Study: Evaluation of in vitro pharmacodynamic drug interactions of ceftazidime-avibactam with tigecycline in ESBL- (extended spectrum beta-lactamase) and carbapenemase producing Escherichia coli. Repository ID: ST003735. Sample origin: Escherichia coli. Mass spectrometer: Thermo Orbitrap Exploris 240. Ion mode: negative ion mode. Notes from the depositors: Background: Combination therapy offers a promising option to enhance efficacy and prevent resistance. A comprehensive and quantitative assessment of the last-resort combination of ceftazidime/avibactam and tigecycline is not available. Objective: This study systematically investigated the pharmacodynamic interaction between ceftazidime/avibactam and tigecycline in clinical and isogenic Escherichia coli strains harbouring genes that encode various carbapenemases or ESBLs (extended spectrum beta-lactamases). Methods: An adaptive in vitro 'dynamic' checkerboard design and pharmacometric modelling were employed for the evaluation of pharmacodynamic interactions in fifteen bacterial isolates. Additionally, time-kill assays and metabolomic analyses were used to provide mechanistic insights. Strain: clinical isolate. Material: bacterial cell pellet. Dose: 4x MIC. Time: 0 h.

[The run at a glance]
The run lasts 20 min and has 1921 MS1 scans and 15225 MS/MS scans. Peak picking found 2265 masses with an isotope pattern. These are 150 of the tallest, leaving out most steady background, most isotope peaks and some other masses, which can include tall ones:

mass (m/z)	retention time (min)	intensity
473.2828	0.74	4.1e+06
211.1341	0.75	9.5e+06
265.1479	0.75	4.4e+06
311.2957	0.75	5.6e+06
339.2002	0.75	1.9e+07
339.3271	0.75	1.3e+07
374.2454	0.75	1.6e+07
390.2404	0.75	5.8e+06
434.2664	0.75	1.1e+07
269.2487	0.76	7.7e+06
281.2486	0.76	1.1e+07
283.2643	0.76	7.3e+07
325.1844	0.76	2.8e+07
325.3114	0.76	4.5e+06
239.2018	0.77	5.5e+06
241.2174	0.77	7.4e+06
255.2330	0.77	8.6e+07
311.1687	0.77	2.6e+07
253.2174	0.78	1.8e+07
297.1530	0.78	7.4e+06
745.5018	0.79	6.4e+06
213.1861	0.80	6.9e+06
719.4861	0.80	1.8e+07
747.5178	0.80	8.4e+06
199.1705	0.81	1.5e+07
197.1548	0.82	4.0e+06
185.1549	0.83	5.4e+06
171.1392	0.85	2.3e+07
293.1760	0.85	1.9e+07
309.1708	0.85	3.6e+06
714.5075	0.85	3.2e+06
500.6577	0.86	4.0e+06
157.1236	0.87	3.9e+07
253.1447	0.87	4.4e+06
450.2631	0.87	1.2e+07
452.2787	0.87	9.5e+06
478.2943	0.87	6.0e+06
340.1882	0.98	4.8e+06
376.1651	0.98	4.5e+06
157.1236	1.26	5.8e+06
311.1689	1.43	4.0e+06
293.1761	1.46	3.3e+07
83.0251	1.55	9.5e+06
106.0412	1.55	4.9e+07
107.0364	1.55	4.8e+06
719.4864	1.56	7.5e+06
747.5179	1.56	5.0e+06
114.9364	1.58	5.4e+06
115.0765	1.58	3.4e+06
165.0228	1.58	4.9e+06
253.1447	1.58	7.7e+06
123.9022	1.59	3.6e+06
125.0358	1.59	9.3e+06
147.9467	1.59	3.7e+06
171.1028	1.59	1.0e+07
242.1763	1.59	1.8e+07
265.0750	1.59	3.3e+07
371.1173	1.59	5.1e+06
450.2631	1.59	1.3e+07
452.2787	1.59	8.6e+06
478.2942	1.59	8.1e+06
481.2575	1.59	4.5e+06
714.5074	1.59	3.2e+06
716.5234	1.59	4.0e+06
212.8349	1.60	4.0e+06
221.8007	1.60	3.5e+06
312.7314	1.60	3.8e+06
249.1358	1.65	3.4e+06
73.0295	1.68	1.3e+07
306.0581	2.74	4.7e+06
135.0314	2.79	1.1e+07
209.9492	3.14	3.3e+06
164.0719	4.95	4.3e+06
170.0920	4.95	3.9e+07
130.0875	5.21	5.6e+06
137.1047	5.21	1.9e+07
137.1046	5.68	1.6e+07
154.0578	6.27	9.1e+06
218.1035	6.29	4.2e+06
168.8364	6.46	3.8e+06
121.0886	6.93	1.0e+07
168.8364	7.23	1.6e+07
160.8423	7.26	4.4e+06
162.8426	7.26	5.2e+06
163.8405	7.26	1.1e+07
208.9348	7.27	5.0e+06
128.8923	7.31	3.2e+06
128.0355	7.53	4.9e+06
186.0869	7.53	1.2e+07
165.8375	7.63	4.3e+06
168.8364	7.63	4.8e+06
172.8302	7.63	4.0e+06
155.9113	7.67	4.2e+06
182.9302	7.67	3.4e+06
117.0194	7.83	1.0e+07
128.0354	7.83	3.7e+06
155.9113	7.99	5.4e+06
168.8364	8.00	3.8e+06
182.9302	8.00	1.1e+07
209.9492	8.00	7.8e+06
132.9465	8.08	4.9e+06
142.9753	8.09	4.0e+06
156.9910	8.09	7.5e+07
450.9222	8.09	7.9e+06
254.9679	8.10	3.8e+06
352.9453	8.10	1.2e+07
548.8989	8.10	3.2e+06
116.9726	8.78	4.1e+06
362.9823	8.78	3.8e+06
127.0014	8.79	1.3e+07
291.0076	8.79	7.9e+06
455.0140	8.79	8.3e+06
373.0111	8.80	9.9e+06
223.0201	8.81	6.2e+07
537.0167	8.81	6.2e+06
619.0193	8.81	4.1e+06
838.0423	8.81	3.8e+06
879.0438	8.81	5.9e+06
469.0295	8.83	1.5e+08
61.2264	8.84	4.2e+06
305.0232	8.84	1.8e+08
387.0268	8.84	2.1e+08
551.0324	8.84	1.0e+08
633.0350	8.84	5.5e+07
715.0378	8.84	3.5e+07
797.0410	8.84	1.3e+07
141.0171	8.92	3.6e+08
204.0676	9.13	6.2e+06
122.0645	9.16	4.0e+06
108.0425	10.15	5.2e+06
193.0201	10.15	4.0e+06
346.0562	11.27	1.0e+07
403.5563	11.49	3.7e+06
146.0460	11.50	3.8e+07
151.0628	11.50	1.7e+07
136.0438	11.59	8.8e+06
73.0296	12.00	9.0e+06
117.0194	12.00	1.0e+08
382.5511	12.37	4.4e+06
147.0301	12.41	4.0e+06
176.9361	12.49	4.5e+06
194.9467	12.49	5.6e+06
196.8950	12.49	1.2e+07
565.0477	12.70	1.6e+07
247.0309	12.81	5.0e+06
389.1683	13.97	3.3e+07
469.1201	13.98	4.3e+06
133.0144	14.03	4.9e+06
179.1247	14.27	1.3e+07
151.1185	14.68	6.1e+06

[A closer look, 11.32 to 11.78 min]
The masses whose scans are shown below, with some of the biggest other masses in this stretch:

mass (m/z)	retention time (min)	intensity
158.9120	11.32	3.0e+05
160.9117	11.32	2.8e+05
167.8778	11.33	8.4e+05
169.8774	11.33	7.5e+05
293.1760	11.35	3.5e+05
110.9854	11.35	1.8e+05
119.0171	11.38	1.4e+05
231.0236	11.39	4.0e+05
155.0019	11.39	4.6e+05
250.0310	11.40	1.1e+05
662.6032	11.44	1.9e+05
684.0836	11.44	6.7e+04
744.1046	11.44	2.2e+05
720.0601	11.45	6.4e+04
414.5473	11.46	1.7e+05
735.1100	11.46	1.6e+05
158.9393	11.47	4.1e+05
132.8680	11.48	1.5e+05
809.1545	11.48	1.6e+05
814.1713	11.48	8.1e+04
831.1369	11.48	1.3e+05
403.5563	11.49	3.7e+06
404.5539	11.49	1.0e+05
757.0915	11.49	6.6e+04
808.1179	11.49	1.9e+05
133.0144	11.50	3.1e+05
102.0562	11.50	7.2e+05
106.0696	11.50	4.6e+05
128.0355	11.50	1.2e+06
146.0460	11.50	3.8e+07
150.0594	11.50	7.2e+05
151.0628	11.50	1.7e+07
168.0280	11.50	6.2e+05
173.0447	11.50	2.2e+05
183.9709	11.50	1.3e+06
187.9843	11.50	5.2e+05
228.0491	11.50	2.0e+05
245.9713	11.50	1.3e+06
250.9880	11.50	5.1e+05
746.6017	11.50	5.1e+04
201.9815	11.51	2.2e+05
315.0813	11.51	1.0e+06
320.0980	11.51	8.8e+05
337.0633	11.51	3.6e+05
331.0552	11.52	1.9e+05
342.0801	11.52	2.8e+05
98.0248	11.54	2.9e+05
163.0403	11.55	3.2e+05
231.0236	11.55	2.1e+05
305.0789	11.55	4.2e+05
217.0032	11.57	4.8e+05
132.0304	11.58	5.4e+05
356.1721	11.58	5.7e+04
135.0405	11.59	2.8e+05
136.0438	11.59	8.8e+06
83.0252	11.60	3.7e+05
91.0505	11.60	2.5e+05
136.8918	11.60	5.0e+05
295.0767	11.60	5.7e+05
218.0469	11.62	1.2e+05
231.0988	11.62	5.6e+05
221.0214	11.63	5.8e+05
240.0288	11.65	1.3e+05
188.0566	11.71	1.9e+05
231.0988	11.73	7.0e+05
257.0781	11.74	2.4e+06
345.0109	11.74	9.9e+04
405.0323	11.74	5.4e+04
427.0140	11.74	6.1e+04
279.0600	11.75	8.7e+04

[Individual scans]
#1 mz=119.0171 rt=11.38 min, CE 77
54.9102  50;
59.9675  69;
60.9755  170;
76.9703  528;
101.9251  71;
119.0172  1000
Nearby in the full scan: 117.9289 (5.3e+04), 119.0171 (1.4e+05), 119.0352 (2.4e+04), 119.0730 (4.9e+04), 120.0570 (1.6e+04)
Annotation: Tentative composition C4H7O2S-. Estimated probability 0.51. Likely class: Sulfonyls.
Fragment ions: 60.9755 CHOS- loss of C3H6O | 76.9703 CHO2S- loss of C3H6 | 119.0172 C4H7O2S- precursor

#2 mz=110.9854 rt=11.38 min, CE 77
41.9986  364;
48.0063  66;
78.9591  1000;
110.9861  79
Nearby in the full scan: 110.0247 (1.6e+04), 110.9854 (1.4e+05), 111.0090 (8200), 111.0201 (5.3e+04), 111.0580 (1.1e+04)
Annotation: CH4O4P-; most likely CH5O4P as [M-H]-. No structure assigned. Estimated probability 0.96.
Fragment ions: 78.9591 O3P- loss of CH4O | 110.9861 CH4O4P- precursor
Ranked candidates for CH5O4P [M-H]-: Methyl dihydrogen phosphate, COP(=O)(O)O: 0.21 | (Hydroxymethyl)phosphonic acid, O=P(O)(O)CO: 0.08 | none of these: 0.71

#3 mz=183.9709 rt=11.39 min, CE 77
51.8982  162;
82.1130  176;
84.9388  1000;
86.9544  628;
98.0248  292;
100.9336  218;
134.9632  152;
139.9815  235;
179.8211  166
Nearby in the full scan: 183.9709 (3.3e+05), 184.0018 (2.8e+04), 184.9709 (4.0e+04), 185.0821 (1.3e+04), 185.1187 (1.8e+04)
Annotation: Likely inorganic or metal-containing ion. Estimated probability 0.80.

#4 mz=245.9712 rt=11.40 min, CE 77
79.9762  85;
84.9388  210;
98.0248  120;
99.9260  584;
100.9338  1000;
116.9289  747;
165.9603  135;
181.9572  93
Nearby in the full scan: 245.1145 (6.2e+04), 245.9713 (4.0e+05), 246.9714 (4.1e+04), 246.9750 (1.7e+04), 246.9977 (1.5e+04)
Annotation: Likely inorganic or metal-containing ion. Estimated probability 0.80.

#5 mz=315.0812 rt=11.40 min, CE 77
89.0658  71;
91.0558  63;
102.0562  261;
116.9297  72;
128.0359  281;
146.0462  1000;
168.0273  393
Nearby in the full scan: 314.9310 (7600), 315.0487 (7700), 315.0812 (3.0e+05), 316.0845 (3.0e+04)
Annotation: Not annotated.

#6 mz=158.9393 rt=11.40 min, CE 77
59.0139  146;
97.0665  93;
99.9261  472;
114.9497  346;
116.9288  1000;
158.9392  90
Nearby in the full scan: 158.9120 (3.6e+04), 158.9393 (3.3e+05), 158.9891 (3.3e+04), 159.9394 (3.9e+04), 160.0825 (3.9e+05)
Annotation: Likely inorganic or metal-containing ion. Estimated probability 0.80.

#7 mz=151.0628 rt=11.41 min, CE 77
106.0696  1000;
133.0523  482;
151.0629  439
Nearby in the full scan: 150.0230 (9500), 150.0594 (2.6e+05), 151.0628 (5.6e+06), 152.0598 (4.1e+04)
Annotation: Tentative composition C6H7N4O-. This scan alone may not settle the call. Much of the strong signal is not assigned to this ion.

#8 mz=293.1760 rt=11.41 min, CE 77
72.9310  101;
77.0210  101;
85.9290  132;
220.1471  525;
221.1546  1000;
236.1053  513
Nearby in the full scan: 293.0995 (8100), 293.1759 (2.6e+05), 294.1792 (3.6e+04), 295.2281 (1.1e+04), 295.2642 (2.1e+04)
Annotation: Formula candidates: C17H25O4-, score 0.90.

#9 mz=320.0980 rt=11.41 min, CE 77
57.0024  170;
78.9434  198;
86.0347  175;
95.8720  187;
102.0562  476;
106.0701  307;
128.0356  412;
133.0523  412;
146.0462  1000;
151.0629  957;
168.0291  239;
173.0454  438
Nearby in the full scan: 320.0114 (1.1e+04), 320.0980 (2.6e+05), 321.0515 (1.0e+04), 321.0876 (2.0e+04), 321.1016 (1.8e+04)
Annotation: Reads as magnesium adduct ion (MgC12H16N4O5-). Estimated probability 0.50.

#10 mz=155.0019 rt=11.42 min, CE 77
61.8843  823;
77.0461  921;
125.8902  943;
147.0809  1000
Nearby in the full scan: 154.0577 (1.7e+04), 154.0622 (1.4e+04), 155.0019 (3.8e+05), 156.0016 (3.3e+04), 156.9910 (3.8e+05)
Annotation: Tentative composition C3H7O5S-. This scan alone may not settle the call. Much of the strong signal is not assigned to this ion.

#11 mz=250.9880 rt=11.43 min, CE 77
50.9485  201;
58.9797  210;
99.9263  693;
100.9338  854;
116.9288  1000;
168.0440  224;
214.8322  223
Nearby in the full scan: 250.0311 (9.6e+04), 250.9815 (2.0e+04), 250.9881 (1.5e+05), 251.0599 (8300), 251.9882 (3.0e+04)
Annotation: Likely inorganic or metal-containing ion. Estimated probability 0.80.

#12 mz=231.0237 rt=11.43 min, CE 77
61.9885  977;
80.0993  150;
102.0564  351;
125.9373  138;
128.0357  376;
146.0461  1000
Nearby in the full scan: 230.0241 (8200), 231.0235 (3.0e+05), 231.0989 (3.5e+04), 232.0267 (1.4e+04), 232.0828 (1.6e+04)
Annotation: Unassigned.

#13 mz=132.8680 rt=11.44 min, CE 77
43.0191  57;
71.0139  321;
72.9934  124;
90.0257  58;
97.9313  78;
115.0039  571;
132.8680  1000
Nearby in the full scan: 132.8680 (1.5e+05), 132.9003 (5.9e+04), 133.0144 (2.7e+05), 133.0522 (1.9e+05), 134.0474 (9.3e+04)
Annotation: No confident match or formula. The spectrum may be mixed.

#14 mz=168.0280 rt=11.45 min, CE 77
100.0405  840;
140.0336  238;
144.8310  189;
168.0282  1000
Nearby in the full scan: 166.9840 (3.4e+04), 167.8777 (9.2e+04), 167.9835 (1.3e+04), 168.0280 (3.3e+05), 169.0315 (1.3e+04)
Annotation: Reads as salt cluster ion (C5H7NO4Na-). This scan alone may not settle the call. Estimated probability 0.92.

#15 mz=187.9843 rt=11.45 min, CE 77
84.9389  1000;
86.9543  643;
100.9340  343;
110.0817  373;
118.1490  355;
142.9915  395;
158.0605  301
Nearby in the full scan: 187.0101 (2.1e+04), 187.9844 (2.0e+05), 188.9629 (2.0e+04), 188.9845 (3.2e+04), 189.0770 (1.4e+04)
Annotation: Likely inorganic or metal-containing ion. Estimated probability 0.80.

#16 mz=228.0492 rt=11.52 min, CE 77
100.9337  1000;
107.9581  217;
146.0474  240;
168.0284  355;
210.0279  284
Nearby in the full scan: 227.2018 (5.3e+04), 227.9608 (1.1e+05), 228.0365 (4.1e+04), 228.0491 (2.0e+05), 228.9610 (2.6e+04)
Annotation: Neutral losses: C2H4O2 to 168.0284.

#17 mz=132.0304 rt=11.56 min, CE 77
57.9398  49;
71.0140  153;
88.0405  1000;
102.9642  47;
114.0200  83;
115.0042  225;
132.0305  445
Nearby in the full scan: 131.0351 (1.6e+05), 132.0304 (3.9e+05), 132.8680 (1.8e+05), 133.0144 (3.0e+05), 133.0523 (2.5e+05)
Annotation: [M-H]- of C4H7NO4: Aspartic acid, NC(CC(=O)O)C(=O)O. Estimated probability 0.97. Likely class: Carboxylic acids and derivatives.
Fragment ions: 71.0140 C3H3O2- loss of CH3NO2 | 88.0405 C3H6NO2- loss of CO2 | 114.0200 C4H4NO3- loss of H2O | 115.0042 C4H3O4- loss of NH3 | 132.0305 C4H6NO4- precursor
Ranked candidates for C4H7NO4 [M-H]-: Aspartic acid, NC(CC(=O)O)C(=O)O: 0.97 | none of these: 0.03

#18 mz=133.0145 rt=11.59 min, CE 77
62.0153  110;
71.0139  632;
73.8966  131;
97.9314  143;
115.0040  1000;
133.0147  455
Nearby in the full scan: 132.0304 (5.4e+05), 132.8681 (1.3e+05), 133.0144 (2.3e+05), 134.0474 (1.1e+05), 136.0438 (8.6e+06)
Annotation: Composition C4H5O5-; not identified further. Estimated probability 1.00.
Fragment ions: 71.0139 C3H3O2- loss of CH2O3 | 115.0040 C4H3O4- loss of H2O | 133.0147 C4H5O5- precursor

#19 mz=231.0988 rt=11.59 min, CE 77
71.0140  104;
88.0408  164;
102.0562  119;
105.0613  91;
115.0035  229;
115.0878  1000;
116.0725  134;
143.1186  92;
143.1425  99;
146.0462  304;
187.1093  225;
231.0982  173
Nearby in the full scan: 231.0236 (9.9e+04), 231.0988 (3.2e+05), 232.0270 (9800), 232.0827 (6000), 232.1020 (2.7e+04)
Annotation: Composition C9H15N2O5-; not identified further. Estimated probability 1.00. Likely class: Carboxylic acids and derivatives.
Fragment ions: 71.0140 C3H3O2- loss of C6H12N2O3 | 88.0408 C3H6NO2- loss of C6H9NO3 | 102.0562 C4H8NO2- loss of C5H7NO3 | 115.0035 C4H3O4- loss of C5H12N2O | 115.0878 C5H11N2O- loss of C4H4O4 | 116.0725 C5H10NO2- loss of C4H5NO3 | 143.1186 C7H15N2O- loss of C2O4 | 146.0462 C5H8NO4- loss of C4H7NO | 187.1093 C8H15N2O3- loss of CO2 | 231.0982 C9H15N2O5- precursor

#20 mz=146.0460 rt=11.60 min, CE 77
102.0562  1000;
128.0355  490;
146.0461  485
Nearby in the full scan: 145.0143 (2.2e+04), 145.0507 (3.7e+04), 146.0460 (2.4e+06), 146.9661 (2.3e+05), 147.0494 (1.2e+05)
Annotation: Composition C5H8NO4-; not identified further. Estimated probability 1.00. Likely class: Carboxylic acids and derivatives.
Fragment ions: 102.0562 C4H8NO2- loss of CO2 | 128.0355 C5H6NO3- loss of H2O | 146.0461 C5H8NO4- precursor

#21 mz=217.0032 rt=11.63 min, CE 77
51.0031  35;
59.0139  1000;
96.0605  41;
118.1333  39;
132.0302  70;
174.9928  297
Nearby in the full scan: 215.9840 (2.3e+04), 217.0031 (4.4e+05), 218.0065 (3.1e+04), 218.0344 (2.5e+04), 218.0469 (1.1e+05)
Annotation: Neutral losses: C2H2O to 174.9928. Formula candidates: C4H11O6P2-, score 0.15; C5H5N4O4S-, score 0.09.

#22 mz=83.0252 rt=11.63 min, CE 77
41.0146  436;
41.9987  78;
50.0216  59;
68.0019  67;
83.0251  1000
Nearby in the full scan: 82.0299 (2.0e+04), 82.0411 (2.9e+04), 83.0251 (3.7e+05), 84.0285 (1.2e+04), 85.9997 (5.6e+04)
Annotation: C3H3N2O-; most likely C3H4N2O as [M-H]-. No structure assigned. Estimated probability 0.99.
Fragment ions: 41.9987 CNO- loss of C2H3N | 68.0019 C2N2O-• | 83.0251 C3H3N2O- precursor
Ranked candidates for C3H4N2O [M-H]-: N-cyanoacetamide, CC(=O)NC#N: 0.37 | none of these: 0.63

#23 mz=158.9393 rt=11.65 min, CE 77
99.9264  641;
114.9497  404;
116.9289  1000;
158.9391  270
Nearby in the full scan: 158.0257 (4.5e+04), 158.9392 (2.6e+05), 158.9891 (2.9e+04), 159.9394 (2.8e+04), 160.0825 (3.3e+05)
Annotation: Likely metal adduct ion. Estimated probability 0.82.

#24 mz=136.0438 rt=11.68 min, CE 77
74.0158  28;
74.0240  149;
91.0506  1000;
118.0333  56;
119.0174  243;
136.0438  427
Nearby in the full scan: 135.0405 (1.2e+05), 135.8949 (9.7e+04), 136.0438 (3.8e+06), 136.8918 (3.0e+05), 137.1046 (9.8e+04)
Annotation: Tentative composition C4H10NO2S-. Much of the strong signal is not assigned to this ion.

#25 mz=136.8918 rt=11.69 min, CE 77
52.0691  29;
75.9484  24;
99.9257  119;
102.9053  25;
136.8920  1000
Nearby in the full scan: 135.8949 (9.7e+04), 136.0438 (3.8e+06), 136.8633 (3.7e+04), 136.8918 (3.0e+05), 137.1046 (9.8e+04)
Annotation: Likely inorganic or metal-containing ion. Estimated probability 0.65.

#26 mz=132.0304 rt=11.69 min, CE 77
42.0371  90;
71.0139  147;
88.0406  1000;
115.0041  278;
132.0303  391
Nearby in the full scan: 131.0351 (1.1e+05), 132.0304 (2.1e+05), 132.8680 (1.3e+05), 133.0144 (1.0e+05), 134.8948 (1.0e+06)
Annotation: [M-H]- of C4H7NO4: Aspartic acid, NC(CC(=O)O)C(=O)O. Estimated probability 0.97. Likely class: Carboxylic acids and derivatives.
Fragment ions: 71.0139 C3H3O2- loss of CH3NO2 | 88.0406 C3H6NO2- loss of CO2 | 115.0041 C4H3O4- loss of NH3 | 132.0303 C4H6NO4- precursor
Ranked candidates for C4H7NO4 [M-H]-: Aspartic acid, NC(CC(=O)O)C(=O)O: 0.97 | none of these: 0.03

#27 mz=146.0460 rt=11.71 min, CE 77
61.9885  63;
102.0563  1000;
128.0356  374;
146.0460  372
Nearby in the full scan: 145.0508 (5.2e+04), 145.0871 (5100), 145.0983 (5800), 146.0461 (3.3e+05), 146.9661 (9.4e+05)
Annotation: [M-H]- of C5H9NO4, probably glutamic acid, NC(CCC(=O)O)C(=O)O. Estimated probability 0.90. Likely class: Carboxylic acids and derivatives.
Fragment ions: 102.0563 C4H8NO2- loss of CO2 | 128.0356 C5H6NO3- loss of H2O | 146.0460 C5H8NO4- precursor
Ranked candidates for C5H9NO4 [M-H]-: glutamic acid, NC(CCC(=O)O)C(=O)O: 0.90 | none of these: 0.10

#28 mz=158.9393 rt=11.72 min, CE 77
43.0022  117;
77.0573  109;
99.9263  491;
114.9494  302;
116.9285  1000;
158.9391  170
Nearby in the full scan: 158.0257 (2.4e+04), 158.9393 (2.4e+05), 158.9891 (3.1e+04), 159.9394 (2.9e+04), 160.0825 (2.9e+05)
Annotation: Likely metal adduct ion. Estimated probability 0.82.

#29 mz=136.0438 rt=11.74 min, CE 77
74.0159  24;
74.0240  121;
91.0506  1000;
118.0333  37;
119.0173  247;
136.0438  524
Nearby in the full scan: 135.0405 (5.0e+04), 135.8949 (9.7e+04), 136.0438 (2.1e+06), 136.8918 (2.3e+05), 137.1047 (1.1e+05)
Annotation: Tentative composition C4H10NO2S-.

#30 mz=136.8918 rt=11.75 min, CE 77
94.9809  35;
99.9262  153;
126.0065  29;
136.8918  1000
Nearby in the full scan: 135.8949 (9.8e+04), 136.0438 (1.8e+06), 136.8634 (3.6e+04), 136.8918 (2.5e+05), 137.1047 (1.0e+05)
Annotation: Likely inorganic or metal-containing ion. This scan alone may not settle the call. Estimated probability 0.78.

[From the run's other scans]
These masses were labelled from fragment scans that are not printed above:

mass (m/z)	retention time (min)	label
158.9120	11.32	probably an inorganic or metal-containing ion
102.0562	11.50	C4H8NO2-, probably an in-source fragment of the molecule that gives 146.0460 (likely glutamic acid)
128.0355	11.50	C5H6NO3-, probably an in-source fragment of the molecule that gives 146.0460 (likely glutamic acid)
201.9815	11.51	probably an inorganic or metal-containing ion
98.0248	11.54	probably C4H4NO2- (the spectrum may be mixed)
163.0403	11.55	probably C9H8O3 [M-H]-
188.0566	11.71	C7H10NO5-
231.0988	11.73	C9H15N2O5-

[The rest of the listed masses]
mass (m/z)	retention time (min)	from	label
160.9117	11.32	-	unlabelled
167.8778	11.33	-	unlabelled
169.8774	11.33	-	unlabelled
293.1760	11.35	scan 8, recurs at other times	unlabelled (perhaps background, or a peak's tail)
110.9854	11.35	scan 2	probably CH5O4P [M-H]-
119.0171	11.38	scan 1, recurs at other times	tentatively C4H7O2S- (perhaps background, or a peak's tail)
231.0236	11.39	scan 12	unlabelled
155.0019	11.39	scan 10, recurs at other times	tentatively C3H7O5S- (the spectrum may be mixed) (perhaps background, or a peak's tail)
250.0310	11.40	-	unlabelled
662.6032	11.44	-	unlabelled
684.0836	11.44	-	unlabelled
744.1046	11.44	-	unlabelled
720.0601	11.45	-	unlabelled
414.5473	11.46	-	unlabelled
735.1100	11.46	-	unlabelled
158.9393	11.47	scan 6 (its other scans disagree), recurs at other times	probably an inorganic or metal-containing ion (perhaps background, or a peak's tail)
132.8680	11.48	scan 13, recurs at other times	unlabelled (perhaps background, or a peak's tail)
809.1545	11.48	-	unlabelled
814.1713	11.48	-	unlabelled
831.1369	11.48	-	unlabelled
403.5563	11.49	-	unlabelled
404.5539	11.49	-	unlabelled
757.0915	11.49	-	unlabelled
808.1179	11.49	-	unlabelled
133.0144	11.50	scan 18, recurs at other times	C4H5O5- (perhaps background, or a peak's tail)
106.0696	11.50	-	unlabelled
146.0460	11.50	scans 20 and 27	likely glutamic acid, C5H9NO4 [M-H]-
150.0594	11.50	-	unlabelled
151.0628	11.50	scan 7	tentatively C6H7N4O- (the spectrum may be mixed)
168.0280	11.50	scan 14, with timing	probably [M+Na-2H]- of the molecule that gives 146.0460 (likely glutamic acid)
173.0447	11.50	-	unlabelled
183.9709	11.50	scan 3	probably an inorganic or metal-containing ion
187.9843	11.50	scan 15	probably an inorganic or metal-containing ion
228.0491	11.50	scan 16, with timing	probably [M-H+CH3COONa]- of the molecule that gives 146.0460 (likely glutamic acid)
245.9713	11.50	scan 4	probably an inorganic or metal-containing ion
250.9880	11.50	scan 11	probably an inorganic or metal-containing ion
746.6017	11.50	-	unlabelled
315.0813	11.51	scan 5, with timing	probably [2M+Na-2H]- of the molecule that gives 146.0460 (likely glutamic acid)
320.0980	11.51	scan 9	probably a magnesium adduct ion
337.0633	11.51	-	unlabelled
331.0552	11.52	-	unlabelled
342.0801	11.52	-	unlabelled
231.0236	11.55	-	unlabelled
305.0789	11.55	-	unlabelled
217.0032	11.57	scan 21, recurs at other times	unlabelled (perhaps background, or a peak's tail)
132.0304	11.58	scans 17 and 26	Aspartic acid, C4H7NO4 [M-H]-
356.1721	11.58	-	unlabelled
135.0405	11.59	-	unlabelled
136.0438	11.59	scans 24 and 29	tentatively C4H10NO2S- (the spectrum may be mixed), which with 218.0469 and 295.0767 fits [M-H]- of C4H11NO2S
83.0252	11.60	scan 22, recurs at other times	probably C3H4N2O [M-H]- (perhaps background, or a peak's tail)
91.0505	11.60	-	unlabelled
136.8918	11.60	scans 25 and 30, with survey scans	probably an isotope peak of 134.8948
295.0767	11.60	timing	probably [2M+Na-2H]- of the molecule that gives 136.0438 (tentatively C4H11NO2S)
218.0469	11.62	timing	probably [M-H+CH3COONa]- of the molecule that gives 136.0438 (tentatively C4H11NO2S)
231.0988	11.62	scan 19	C9H15N2O5-
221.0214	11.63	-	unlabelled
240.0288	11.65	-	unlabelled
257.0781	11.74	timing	probably [2M-H]- of the molecule that gives 188.0566 (C5H7NO3)
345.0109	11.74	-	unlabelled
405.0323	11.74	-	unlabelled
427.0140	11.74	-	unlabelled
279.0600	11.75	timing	probably [2M+Na-2H]- of the molecule that gives 188.0566 (C5H7NO3)

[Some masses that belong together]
- At 11.50 min, 6 masses probably come from one molecule, likely glutamic acid (C5H9NO4): 146.0460 [M-H]-, 168.0280 [M+Na-2H]-, 228.0491 [M-H+CH3COONa]-, 315.0813 [2M+Na-2H]-, 102.0562 fragment and 128.0355 fragment.
- At 11.59 min, 3 masses probably come from one molecule, C4H11NO2S: 136.0438 [M-H]-, 218.0469 [M-H+CH3COONa]- and 295.0767 [2M+Na-2H]-.
- At 11.71 min, 3 masses probably come from one molecule, C5H7NO3: 188.0566 [M+CH3COO]-, 257.0781 [2M-H]- and 279.0600 [2M+Na-2H]-.